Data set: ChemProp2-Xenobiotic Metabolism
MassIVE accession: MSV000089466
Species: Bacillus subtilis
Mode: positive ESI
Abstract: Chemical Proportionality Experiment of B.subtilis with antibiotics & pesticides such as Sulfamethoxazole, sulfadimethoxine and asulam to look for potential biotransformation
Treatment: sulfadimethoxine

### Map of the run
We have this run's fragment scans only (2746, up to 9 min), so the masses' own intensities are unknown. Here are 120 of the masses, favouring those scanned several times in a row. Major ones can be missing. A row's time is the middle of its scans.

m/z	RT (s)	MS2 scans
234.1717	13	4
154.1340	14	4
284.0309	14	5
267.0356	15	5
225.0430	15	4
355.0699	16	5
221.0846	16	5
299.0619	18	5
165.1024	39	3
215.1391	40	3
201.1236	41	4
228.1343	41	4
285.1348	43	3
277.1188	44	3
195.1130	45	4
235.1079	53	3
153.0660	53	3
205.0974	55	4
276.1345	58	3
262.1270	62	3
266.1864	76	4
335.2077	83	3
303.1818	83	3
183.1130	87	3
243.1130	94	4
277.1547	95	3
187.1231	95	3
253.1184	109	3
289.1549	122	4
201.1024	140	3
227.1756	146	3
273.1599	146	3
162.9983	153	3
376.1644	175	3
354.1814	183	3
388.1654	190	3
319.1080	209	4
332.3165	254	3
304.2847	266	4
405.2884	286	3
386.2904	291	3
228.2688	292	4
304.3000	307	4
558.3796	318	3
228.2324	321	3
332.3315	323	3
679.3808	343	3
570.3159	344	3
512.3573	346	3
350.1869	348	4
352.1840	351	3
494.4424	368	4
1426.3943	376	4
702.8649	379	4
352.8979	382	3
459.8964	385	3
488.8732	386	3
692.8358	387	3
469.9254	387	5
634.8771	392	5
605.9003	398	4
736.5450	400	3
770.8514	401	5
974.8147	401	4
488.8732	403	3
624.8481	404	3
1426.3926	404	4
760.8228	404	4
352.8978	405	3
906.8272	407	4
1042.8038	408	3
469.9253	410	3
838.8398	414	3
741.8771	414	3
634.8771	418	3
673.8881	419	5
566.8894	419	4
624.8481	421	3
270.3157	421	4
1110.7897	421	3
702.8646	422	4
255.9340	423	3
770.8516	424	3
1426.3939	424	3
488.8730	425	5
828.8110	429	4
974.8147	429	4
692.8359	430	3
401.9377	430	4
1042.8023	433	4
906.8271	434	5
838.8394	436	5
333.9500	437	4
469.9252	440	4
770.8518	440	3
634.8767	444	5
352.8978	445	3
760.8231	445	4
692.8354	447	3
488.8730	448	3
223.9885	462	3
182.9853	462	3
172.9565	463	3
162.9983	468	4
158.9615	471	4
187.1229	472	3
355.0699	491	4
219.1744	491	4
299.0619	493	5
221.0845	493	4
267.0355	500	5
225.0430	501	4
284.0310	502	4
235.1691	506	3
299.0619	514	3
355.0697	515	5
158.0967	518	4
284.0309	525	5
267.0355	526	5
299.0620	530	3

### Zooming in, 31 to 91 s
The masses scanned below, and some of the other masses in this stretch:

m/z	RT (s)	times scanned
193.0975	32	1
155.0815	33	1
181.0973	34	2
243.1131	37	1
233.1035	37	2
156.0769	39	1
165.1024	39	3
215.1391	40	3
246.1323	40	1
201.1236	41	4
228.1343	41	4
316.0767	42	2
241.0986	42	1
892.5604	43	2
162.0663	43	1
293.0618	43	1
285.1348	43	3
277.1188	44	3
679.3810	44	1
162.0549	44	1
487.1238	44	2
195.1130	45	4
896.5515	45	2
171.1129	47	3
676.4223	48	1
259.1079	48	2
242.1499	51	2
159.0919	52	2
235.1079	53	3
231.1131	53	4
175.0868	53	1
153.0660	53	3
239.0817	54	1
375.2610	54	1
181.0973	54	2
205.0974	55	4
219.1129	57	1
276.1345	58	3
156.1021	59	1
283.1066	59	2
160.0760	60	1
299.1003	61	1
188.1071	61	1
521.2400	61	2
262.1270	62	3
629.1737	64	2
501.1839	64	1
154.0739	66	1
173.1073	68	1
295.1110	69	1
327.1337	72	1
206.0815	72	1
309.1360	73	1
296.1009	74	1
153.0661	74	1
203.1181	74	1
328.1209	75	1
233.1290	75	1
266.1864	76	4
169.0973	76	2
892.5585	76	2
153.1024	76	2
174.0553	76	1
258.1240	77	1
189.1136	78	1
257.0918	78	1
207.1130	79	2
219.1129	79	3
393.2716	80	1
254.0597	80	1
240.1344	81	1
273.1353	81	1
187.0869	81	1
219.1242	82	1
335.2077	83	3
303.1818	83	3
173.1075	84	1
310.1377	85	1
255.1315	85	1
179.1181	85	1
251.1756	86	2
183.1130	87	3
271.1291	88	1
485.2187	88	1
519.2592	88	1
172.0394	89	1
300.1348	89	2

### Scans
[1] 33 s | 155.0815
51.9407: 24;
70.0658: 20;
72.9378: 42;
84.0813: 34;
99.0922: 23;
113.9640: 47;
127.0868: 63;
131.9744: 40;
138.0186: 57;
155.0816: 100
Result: Ion formula probably C7H11N2O2+.

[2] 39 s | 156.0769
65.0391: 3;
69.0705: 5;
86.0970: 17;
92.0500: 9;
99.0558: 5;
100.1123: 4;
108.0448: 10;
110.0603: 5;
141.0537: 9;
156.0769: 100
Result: Likely formula C6H9N3O2 ([M+H]+, ion C6H10N3O2+).

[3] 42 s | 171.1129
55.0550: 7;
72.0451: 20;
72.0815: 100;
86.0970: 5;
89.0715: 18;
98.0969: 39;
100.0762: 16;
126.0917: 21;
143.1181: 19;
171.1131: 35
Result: Likely formula C8H14N2O2 ([M+H]+, ion C8H15N2O2+). Estimated probability 0.89. Likely class: Carboxylic acids and derivatives.
Candidates for C8H14N2O2 [M+H]+, with the chance of each: 2-methyl-5-propan-2-yl-2,5-dihydropyrazine-3,6-diol, CC1N=C(O)C(C(C)C)N=C1O 0.42; 3-methyl-6-propylpiperazine-2,5-dione, CCCC1NC(=O)C(C)NC1=O 0.07; 2-(2-hydroxyethyl)-4-propyl-1,4-dihydroimidazol-5-one, CCCC1N=C(CCO)NC1=O 0.03; none of these 0.48
Peak assignments: 55.0550: C4H7+; 72.0451: C3H6NO+ loss of C5H9NO; 72.0815: C4H10N+ loss of C4H5NO2; 86.0970: C5H12N+ loss of C3H3NO2; 89.0715: C3H9N2O+ loss of C5H6O; 98.0969: C6H12N+ loss of C2H3NO2; 100.0762: C5H10NO+ loss of C3H5NO; 126.0917: C7H12NO+ loss of CH3NO; 143.1181: C7H15N2O+ loss of CO; 171.1131: C8H15N2O2+ (precursor)

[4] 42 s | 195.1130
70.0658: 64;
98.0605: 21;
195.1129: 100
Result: [M+H]+ of C10H14N2O2; a weak lead is O=C1C2CCCN2C(=O)C2CCCN12 or something close to it. Estimated probability 0.65.
Peak assignments: 70.0658: C4H8N+; 98.0605: C5H8NO+ loss of C5H7NO; 195.1129: C10H15N2O2+ (precursor)

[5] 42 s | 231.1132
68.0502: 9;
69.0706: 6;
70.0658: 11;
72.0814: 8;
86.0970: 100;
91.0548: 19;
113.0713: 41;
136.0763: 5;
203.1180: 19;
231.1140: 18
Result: Ion formula probably C13H15N2O2+.

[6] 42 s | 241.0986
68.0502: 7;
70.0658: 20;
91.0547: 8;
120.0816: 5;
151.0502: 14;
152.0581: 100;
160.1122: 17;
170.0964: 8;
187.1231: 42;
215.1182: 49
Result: Low-mass fragments fit 170.0964 C12H12N+, 151.0502 C7H7N2O2+, 91.0547 C7H7+.

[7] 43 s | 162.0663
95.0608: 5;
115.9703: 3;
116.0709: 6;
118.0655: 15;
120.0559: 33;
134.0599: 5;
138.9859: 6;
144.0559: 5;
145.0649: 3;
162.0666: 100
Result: Likely formula C8H7N3O ([M+H]+, ion C8H8N3O+). Estimated probability 0.72.
Peak assignments: 95.0608: C5H7N2+ loss of C3HNO; 120.0559: C6H6N3+ loss of C2H2O; 144.0559: C8H6N3+ loss of H2O; 162.0666: C8H8N3O+ (precursor)

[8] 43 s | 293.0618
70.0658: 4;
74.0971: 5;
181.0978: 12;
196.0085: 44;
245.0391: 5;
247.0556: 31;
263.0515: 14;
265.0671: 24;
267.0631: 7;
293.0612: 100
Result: Losses from the precursor: CO to 265.0671, CH2O to 263.0515, CH2O2 to 247.0556. Low-mass fragments fit 74.0971 C4H12N+.

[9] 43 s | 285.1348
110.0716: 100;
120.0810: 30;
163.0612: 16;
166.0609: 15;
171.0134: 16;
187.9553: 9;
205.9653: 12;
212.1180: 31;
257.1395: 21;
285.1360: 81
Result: [M+H]+ of C15H16N4O2; a weak lead is CYCLO(-HIS-PHE), O=C1NC(Cc2cnc[nH]2)C(=O)NC1Cc1ccccc1 or something close to it. Estimated probability 0.68. Likely class: Carboxylic acids and derivatives.
Peak assignments: 110.0716: C5H8N3+; 120.0810: C8H10N+; 163.0612: C7H7N4O+; 166.0609: C7H8N3O2+; 212.1180: C13H14N3+ loss of C2H3NO2; 257.1395: C14H17N4O+ loss of CO; 285.1360: C15H17N4O2+ (precursor)

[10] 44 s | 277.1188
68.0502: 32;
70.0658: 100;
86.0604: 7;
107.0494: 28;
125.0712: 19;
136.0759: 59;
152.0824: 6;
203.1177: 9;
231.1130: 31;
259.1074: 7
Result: Likely formula C14H16N2O4 ([M+H]+, ion C14H17N2O4+). Estimated probability 0.85. Likely class: Carboxylic acids and derivatives.
Peak assignments: 68.0502: C4H6N+; 70.0658: C4H8N+; 86.0604: C4H8NO+; 107.0494: C7H7O+; 125.0712: C6H9N2O+; 136.0759: C8H10NO+; 203.1177: C12H15N2O+ loss of C2H2O3; 231.1130: C13H15N2O2+ loss of CH2O2; 259.1074: C14H15N2O3+ loss of H2O

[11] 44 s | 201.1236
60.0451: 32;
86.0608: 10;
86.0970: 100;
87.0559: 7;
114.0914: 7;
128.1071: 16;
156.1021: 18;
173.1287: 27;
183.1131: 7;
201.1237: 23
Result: Likely formula C9H16N2O3 ([M+H]+, ion C9H17N2O3+). Estimated probability 0.88. Likely class: Carboxylic acids and derivatives.
Peak assignments: 60.0451: C2H6NO+; 86.0608: C4H8NO+; 86.0970: C5H12N+; 87.0559: C3H7N2O+; 114.0914: C6H12NO+ loss of C3H5NO2; 128.1071: C7H14NO+ loss of C2H3NO2; 156.1021: C8H14NO2+ loss of CH3NO; 173.1287: C8H17N2O2+ loss of CO; 183.1131: C9H15N2O2+ loss of H2O; 201.1237: C9H17N2O3+ (precursor)

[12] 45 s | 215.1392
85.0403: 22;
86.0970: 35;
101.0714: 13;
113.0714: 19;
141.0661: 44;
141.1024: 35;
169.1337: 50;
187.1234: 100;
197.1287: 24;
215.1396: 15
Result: Likely formula C10H18N2O3 ([M+H]+, ion C10H19N2O3+). Estimated probability 0.97.
Candidates for C10H18N2O3 [M+H]+, with the chance of each: CC(C)CC1NC(=O)C(C(C)O)NC1=O 0.16; 3-butan-2-yl-6-(1-hydroxyethyl)piperazine-2,5-dione, CCC(C)C1NC(=O)C(C(C)O)NC1=O (in silico) 0.10; none of these 0.74
Peak assignments: 85.0403: C3H5N2O+; 86.0970: C5H12N+; 101.0714: C4H9N2O+; 113.0714: C5H9N2O+; 141.0661: C6H9N2O2+ loss of C4H10O; 141.1024: C7H13N2O+ loss of C3H6O2; 169.1337: C9H17N2O+ loss of CH2O2; 197.1287: C10H17N2O2+ loss of H2O; 215.1396: C10H19N2O3+ (precursor)

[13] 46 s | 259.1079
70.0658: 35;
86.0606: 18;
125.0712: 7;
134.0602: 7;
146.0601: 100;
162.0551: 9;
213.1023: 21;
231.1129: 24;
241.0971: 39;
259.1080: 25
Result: Likely formula C14H14N2O3 ([M+H]+, ion C14H15N2O3+). Estimated probability 0.81.
Candidates for C14H14N2O3 [M+H]+, with the chance of each: O=C1NC(=Cc2ccc(O)cc2)C(=O)N2CCCC12 (in silico) 0.13; O=C1C(=Cc2ccccc2)NC(=O)C2(O)CCCN12 0.03; none of these 0.84
Peak assignments: 70.0658: C4H8N+; 86.0606: C4H8NO+; 125.0712: C6H9N2O+; 134.0602: C8H8NO+; 146.0601: C9H8NO+; 162.0551: C9H8NO2+ loss of C5H7NO; 213.1023: C13H13N2O+ loss of CH2O2; 231.1129: C13H15N2O2+ loss of CO; 241.0971: C14H13N2O2+ loss of H2O; 259.1080: C14H15N2O3+ (precursor)

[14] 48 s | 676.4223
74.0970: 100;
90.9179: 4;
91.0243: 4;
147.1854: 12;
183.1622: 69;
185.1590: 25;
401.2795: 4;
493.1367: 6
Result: Tentative formulas, best first: C41H58NO7+ 0.10. Low-mass fragments fit 74.0970 C4H12N+.

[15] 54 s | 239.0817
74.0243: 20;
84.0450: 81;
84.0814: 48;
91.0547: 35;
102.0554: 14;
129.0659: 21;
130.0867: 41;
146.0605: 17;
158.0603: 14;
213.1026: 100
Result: Low-mass fragments fit 129.0659 C5H9N2O2+, 102.0554 C4H8NO2+, 91.0547 C7H7+, 84.0814 C5H10N+, 84.0450 C4H6NO+.

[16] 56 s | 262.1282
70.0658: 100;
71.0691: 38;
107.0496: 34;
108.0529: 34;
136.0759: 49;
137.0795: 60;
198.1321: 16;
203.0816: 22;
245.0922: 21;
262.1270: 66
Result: Low-mass fragments fit 136.0759 C8H10NO+, 107.0496 C7H7O+.

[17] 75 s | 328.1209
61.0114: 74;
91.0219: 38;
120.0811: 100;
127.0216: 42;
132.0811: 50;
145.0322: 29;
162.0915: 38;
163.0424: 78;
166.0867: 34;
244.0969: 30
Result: Likely formula C15H21NO5S ([M+H]+, ion C15H22NO5S+). Estimated probability 0.93. Likely class: Carboxylic acids and derivatives.
Peak assignments: 61.0114: C2H5S+; 91.0219: C3H7OS+; 120.0811: C8H10N+; 127.0216: C6H7OS+; 132.0811: C9H10N+; 145.0322: C6H9O2S+; 162.0915: C10H12NO+; 163.0424: C6H11O3S+; 166.0867: C9H12NO2+; 244.0969: C14H14NO3+

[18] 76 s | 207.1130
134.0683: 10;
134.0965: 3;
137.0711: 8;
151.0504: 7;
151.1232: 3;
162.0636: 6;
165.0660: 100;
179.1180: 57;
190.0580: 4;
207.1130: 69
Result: The ion is C11H15N2O2+. Estimated probability 0.99.
Peak assignments: 137.0711: C7H9N2O+ loss of C4H6O; 151.0504: C7H7N2O2+ loss of C4H8; 165.0660: C8H9N2O2+ loss of C3H6; 179.1180: C10H15N2O+ loss of CO; 207.1130: C11H15N2O2+ (precursor)

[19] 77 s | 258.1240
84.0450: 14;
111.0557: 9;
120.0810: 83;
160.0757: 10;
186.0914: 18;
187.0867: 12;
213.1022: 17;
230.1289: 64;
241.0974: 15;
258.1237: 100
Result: The ion is C14H16N3O2+. Estimated probability 0.99. Likely class: Carboxylic acids and derivatives.
Peak assignments: 84.0450: C4H6NO+; 111.0557: C5H7N2O+; 120.0810: C8H10N+; 160.0757: C10H10NO+ loss of C4H6N2O; 186.0914: C12H12NO+ loss of C2H4N2O; 187.0867: C11H11N2O+ loss of C3H5NO; 213.1022: C13H13N2O+ loss of CH3NO; 230.1289: C13H16N3O+ loss of CO; 241.0974: C14H13N2O2+ loss of NH3; 258.1237: C14H16N3O2+ (precursor)

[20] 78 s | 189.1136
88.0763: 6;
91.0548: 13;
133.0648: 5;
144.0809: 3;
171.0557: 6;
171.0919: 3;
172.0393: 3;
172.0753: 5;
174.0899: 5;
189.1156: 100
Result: Low-mass fragments fit 144.0809 C10H10N+, 133.0648 C9H9O+.

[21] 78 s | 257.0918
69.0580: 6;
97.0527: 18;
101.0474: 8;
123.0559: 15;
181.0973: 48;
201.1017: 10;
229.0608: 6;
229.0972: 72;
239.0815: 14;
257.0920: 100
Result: Tentative formulas, best first: C14H13N2O3+ 0.89. Top candidate: [M+H]+ of C14H12N2O3. If C14H13N2O3+: fragment formulas: 239.0815 C14H11N2O2+, 229.0972 C13H13N2O2+, 229.0608 C12H9N2O3+, 123.0559 C6H7N2O+. Losses from the precursor: H2O to 239.0815, CO to 229.0972.

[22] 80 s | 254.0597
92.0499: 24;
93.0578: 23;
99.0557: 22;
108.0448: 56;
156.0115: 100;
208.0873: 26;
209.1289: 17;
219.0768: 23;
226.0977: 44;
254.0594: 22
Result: Likely formula C10H11N3O3S ([M+H]+, ion C10H12N3O3S+). Estimated probability 1.00. Likely class: Benzene and substituted derivatives.
Peak assignments: 92.0499: C6H6N+; 93.0578: C6H7N+•; 99.0557: C4H7N2O+; 108.0448: C6H6NO+; 156.0115: C6H6NO2S+ loss of C4H6N2O; 254.0594: C10H12N3O3S+ (precursor)

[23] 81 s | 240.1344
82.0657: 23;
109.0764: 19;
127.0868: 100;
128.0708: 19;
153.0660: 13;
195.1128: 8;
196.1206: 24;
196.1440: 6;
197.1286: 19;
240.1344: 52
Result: Ion formula probably C11H18N3O3+. Estimated probability 0.64.
Peak assignments: 82.0657: C5H8N+; 109.0764: C6H9N2+; 127.0868: C6H11N2O+; 128.0708: C6H10NO2+; 153.0660: C7H9N2O2+ loss of C4H9NO; 195.1128: C10H15N2O2+ loss of CH3NO; 196.1206: C10H16N2O2+•; 196.1440: C10H18N3O+ loss of CO2; 197.1286: C10H17N2O2+ loss of HNCO; 240.1344: C11H18N3O3+ (precursor)

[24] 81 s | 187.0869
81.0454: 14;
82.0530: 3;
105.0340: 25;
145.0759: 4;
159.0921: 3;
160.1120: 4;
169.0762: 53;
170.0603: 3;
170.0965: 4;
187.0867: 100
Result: Likely formula C11H10N2O ([M+H]+, ion C11H11N2O+). Estimated probability 0.98.
Candidates for C11H10N2O [M+H]+, with the chance of each: 2-(1H-imidazol-5-yl)-1-phenylethanone, O=C(Cc1cnc[nH]1)c1ccccc1 0.25; none of these 0.75
Peak assignments: 81.0454: C4H5N2+; 105.0340: C7H5O+ loss of C4H6N2; 145.0759: C9H9N2+ loss of C2H2O; 159.0921: C10H11N2+ loss of CO; 169.0762: C11H9N2+ loss of H2O; 170.0603: C11H8NO+ loss of NH3; 187.0867: C11H11N2O+ (precursor)

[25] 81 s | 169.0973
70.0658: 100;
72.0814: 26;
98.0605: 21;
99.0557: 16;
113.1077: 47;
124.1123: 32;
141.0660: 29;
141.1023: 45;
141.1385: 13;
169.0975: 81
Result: Tentatively Cyclo(-Ala-Pro), CC1N=C(O)C2CCCN2C1=O (C8H12N2O2, [M+H]+). Estimated probability 0.64.
Candidates for C8H12N2O2 [M+H]+, with the chance of each: Cyclo(-Ala-Pro), CC1N=C(O)C2CCCN2C1=O 0.64; 3-methyl-6-propan-2-ylidenepiperazine-2,5-dione, CC(C)=C1NC(=O)C(C)NC1=O 0.03; none of these 0.33
Peak assignments: 70.0658: C4H8N+ loss of C4H5NO2; 72.0814: C4H10N+ loss of C4H3NO2; 98.0605: C5H8NO+ loss of C3H5NO; 99.0557: C4H7N2O+ loss of C4H6O; 113.1077: C6H13N2+ loss of C2O2; 141.0660: C6H9N2O2+ loss of C2H4; 141.1023: C7H13N2O+ loss of CO; 169.0975: C8H13N2O2+ (precursor)

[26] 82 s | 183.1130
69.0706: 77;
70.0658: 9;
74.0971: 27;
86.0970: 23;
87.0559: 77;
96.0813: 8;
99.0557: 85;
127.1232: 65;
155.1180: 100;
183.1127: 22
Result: Ion formula probably C9H15N2O2+. Estimated probability 0.76.
Candidates for C9H14N2O2 [M+H]+, with the chance of each: Cyclo-(dehydroAla-Ile), C=C1NC(=O)C(C(C)CC)NC1=O 0.08; Cyclo(dehydroala-Leu), C=C1NC(=O)C(CC(C)C)NC1=O 0.05; none of these 0.87
Peak assignments: 69.0706: C5H9+; 70.0658: C4H8N+; 74.0971: C4H12N+; 86.0970: C5H12N+ loss of C4H3NO2; 87.0559: C3H7N2O+ loss of C6H8O; 96.0813: C6H10N+ loss of C3H5NO2; 99.0557: C4H7N2O+ loss of C5H8O; 127.1232: C7H15N2+ loss of C2O2; 155.1180: C8H15N2O+ loss of CO; 183.1127: C9H15N2O2+ (precursor)

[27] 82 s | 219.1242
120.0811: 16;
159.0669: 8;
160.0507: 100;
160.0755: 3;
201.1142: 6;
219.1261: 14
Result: The ion is C11H15N4O+. Estimated probability 0.98.
Peak assignments: 120.0811: C8H10N+ loss of C3H5N3O; 159.0669: C8H7N4+ loss of C3H8O; 160.0507: C8H6N3O+ loss of C3H9N; 201.1142: C11H13N4+ loss of H2O; 219.1261: C11H15N4O+ (precursor)

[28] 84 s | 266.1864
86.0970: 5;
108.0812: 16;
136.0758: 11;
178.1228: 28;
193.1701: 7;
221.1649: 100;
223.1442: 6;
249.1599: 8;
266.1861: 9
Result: Ion formula probably C14H24N3O2+. Estimated probability 0.82.
Peak assignments: 86.0970: C5H12N+; 108.0812: C7H10N+; 136.0758: C8H10NO+; 178.1228: C11H16NO+ loss of C3H8N2O; 193.1701: C12H21N2+ loss of C2H3NO2; 221.1649: C13H21N2O+ loss of CH3NO; 223.1442: C12H19N2O2+ loss of C2H5N; 249.1599: C14H21N2O2+ loss of NH3; 266.1861: C14H24N3O2+ (precursor)

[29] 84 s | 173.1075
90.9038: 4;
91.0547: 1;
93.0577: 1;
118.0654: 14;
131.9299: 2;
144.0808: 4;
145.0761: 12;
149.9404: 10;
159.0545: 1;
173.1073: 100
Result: The ion is C11H13N2+. Estimated probability 1.00.
Peak assignments: 91.0547: C7H7+ loss of C4H6N2; 93.0577: C6H7N+•; 118.0654: C8H8N+ loss of C3H5N; 144.0808: C10H10N+ loss of CH3N; 145.0761: C9H9N2+ loss of C2H4; 173.1073: C11H13N2+ (precursor)

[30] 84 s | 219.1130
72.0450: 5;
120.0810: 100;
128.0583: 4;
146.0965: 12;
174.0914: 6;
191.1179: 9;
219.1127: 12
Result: The ion is C12H15N2O2+. Estimated probability 1.00. Likely class: Carboxylic acids and derivatives.
Candidates for C12H14N2O2 [M+H]+, with the chance of each: Cyclo(L-Phe-Ala), CC1NC(=O)C(Cc2ccccc2)NC1=O 0.46; none of these 0.54
Peak assignments: 72.0450: C3H6NO+; 120.0810: C8H10N+ loss of C4H5NO2; 146.0965: C10H12N+ loss of C2H3NO2; 174.0914: C11H12NO+ loss of CH3NO; 191.1179: C11H15N2O+ loss of CO; 219.1127: C12H15N2O2+ (precursor)

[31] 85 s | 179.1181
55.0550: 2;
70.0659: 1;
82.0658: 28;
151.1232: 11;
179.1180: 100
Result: The ion is C10H15N2O+. Estimated probability 0.99.
Peak assignments: 55.0550: C4H7+; 82.0658: C5H8N+ loss of C5H7NO; 151.1232: C9H15N2+ loss of CO; 179.1180: C10H15N2O+ (precursor)

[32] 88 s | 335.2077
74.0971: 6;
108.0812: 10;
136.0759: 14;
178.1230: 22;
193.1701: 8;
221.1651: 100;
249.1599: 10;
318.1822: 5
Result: Ion formula probably C17H27N4O3+. Estimated probability 0.76.
Peak assignments: 74.0971: C4H12N+; 108.0812: C7H10N+; 136.0759: C8H10NO+; 178.1230: C11H16NO+; 193.1701: C12H21N2+; 221.1651: C13H21N2O+; 249.1599: C14H21N2O2+ loss of C3H6N2O; 318.1822: C17H24N3O3+ loss of NH3

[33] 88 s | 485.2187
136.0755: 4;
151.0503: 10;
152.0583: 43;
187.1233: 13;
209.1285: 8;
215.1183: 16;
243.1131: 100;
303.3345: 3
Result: The ion is C28H29N4O4+. Estimated probability 0.92.
Peak assignments: 151.0503: C7H7N2O2+; 152.0583: C7H8N2O2+•; 187.1233: C12H15N2+; 209.1285: C11H17N2O2+; 215.1183: C13H15N2O+; 243.1131: C14H15N2O2+

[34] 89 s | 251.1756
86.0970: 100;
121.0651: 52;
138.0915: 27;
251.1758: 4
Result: Likely formula C14H22N2O2 ([M+H]+, ion C14H23N2O2+). Estimated probability 1.00. Likely class: Carboxylic acids and derivatives.
Peak assignments: 86.0970: C5H12N+; 121.0651: C8H9O+; 138.0915: C8H12NO+; 251.1758: C14H23N2O2+ (precursor)

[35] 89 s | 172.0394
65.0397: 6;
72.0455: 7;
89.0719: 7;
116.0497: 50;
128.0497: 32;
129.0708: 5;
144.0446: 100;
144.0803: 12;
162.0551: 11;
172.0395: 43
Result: The ion is C10H6NO2+. Estimated probability 0.99.
Peak assignments: 116.0497: C8H6N+ loss of C2O2; 128.0497: C9H6N+ loss of CO2; 144.0446: C9H6NO+ loss of CO; 172.0395: C10H6NO2+ (precursor)

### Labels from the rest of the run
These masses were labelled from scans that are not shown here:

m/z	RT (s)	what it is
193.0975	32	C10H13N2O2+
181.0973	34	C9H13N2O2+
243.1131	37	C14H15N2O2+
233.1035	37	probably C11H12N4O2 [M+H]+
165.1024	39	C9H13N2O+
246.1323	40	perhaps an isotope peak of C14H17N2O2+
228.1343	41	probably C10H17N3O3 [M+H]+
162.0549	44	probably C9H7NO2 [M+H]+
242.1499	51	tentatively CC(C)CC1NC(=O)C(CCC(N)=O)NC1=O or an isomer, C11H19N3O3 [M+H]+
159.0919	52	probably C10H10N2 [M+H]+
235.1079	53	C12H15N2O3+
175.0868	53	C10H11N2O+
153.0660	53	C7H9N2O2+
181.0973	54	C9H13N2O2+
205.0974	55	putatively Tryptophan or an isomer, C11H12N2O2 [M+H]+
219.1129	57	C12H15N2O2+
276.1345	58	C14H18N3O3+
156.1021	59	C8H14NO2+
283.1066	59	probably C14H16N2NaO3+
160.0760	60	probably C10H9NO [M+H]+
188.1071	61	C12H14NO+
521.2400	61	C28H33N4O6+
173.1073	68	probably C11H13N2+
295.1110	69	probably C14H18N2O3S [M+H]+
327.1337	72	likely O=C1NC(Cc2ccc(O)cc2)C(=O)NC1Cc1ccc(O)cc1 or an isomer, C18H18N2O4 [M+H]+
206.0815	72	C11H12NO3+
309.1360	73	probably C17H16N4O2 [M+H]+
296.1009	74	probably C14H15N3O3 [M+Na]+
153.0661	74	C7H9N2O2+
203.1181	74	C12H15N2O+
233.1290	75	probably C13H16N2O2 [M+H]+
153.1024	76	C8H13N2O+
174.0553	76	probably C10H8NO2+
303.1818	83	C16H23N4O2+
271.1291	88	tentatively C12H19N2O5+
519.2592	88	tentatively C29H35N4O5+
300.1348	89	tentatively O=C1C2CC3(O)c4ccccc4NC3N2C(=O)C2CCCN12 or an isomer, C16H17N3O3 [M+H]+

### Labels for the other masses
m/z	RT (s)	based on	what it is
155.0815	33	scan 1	tentatively C7H11N2O2+
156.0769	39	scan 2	probably C6H9N3O2 [M+H]+
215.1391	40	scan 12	probably C10H18N2O3 [M+H]+
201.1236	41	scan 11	probably C9H16N2O3 [M+H]+
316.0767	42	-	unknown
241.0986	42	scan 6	unknown
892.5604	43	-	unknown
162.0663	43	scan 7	probably C8H7N3O [M+H]+
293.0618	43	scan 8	unknown
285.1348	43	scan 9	tentatively CYCLO(-HIS-PHE) or an isomer, C15H16N4O2 [M+H]+
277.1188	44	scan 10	probably C14H16N2O4 [M+H]+
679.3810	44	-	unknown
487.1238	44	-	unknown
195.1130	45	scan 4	tentatively O=C1C2CCCN2C(=O)C2CCCN12 or an isomer, C10H14N2O2 [M+H]+
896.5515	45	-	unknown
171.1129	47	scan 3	probably C8H14N2O2 [M+H]+
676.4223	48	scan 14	unknown
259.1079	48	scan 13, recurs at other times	probably C14H14N2O3 [M+H]+ (perhaps background, or a peak's tail)
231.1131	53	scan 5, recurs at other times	tentatively C13H15N2O2+ (perhaps background, or a peak's tail)
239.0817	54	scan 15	unknown
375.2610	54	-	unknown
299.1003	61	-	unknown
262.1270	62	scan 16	unknown
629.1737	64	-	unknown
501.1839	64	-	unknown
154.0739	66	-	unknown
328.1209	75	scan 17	probably C15H21NO5S [M+H]+
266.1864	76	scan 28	tentatively C14H24N3O2+
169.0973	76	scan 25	tentatively Cyclo(-Ala-Pro), C8H12N2O2 [M+H]+
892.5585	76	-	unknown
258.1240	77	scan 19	C14H16N3O2+
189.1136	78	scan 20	unknown
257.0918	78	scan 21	unknown
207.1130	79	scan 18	C11H15N2O2+
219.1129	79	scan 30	C12H15N2O2+
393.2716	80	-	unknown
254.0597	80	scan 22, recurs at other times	probably C10H11N3O3S [M+H]+ (perhaps background, or a peak's tail)
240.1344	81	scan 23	tentatively C11H18N3O3+
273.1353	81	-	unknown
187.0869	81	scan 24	probably C11H10N2O [M+H]+
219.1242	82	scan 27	C11H15N4O+
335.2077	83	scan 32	tentatively C17H27N4O3+
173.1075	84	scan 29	C11H13N2+
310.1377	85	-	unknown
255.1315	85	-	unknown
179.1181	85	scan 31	C10H15N2O+
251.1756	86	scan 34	probably C14H22N2O2 [M+H]+
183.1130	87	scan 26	tentatively C9H15N2O2+
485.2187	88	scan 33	C28H29N4O4+
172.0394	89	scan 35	C10H6NO2+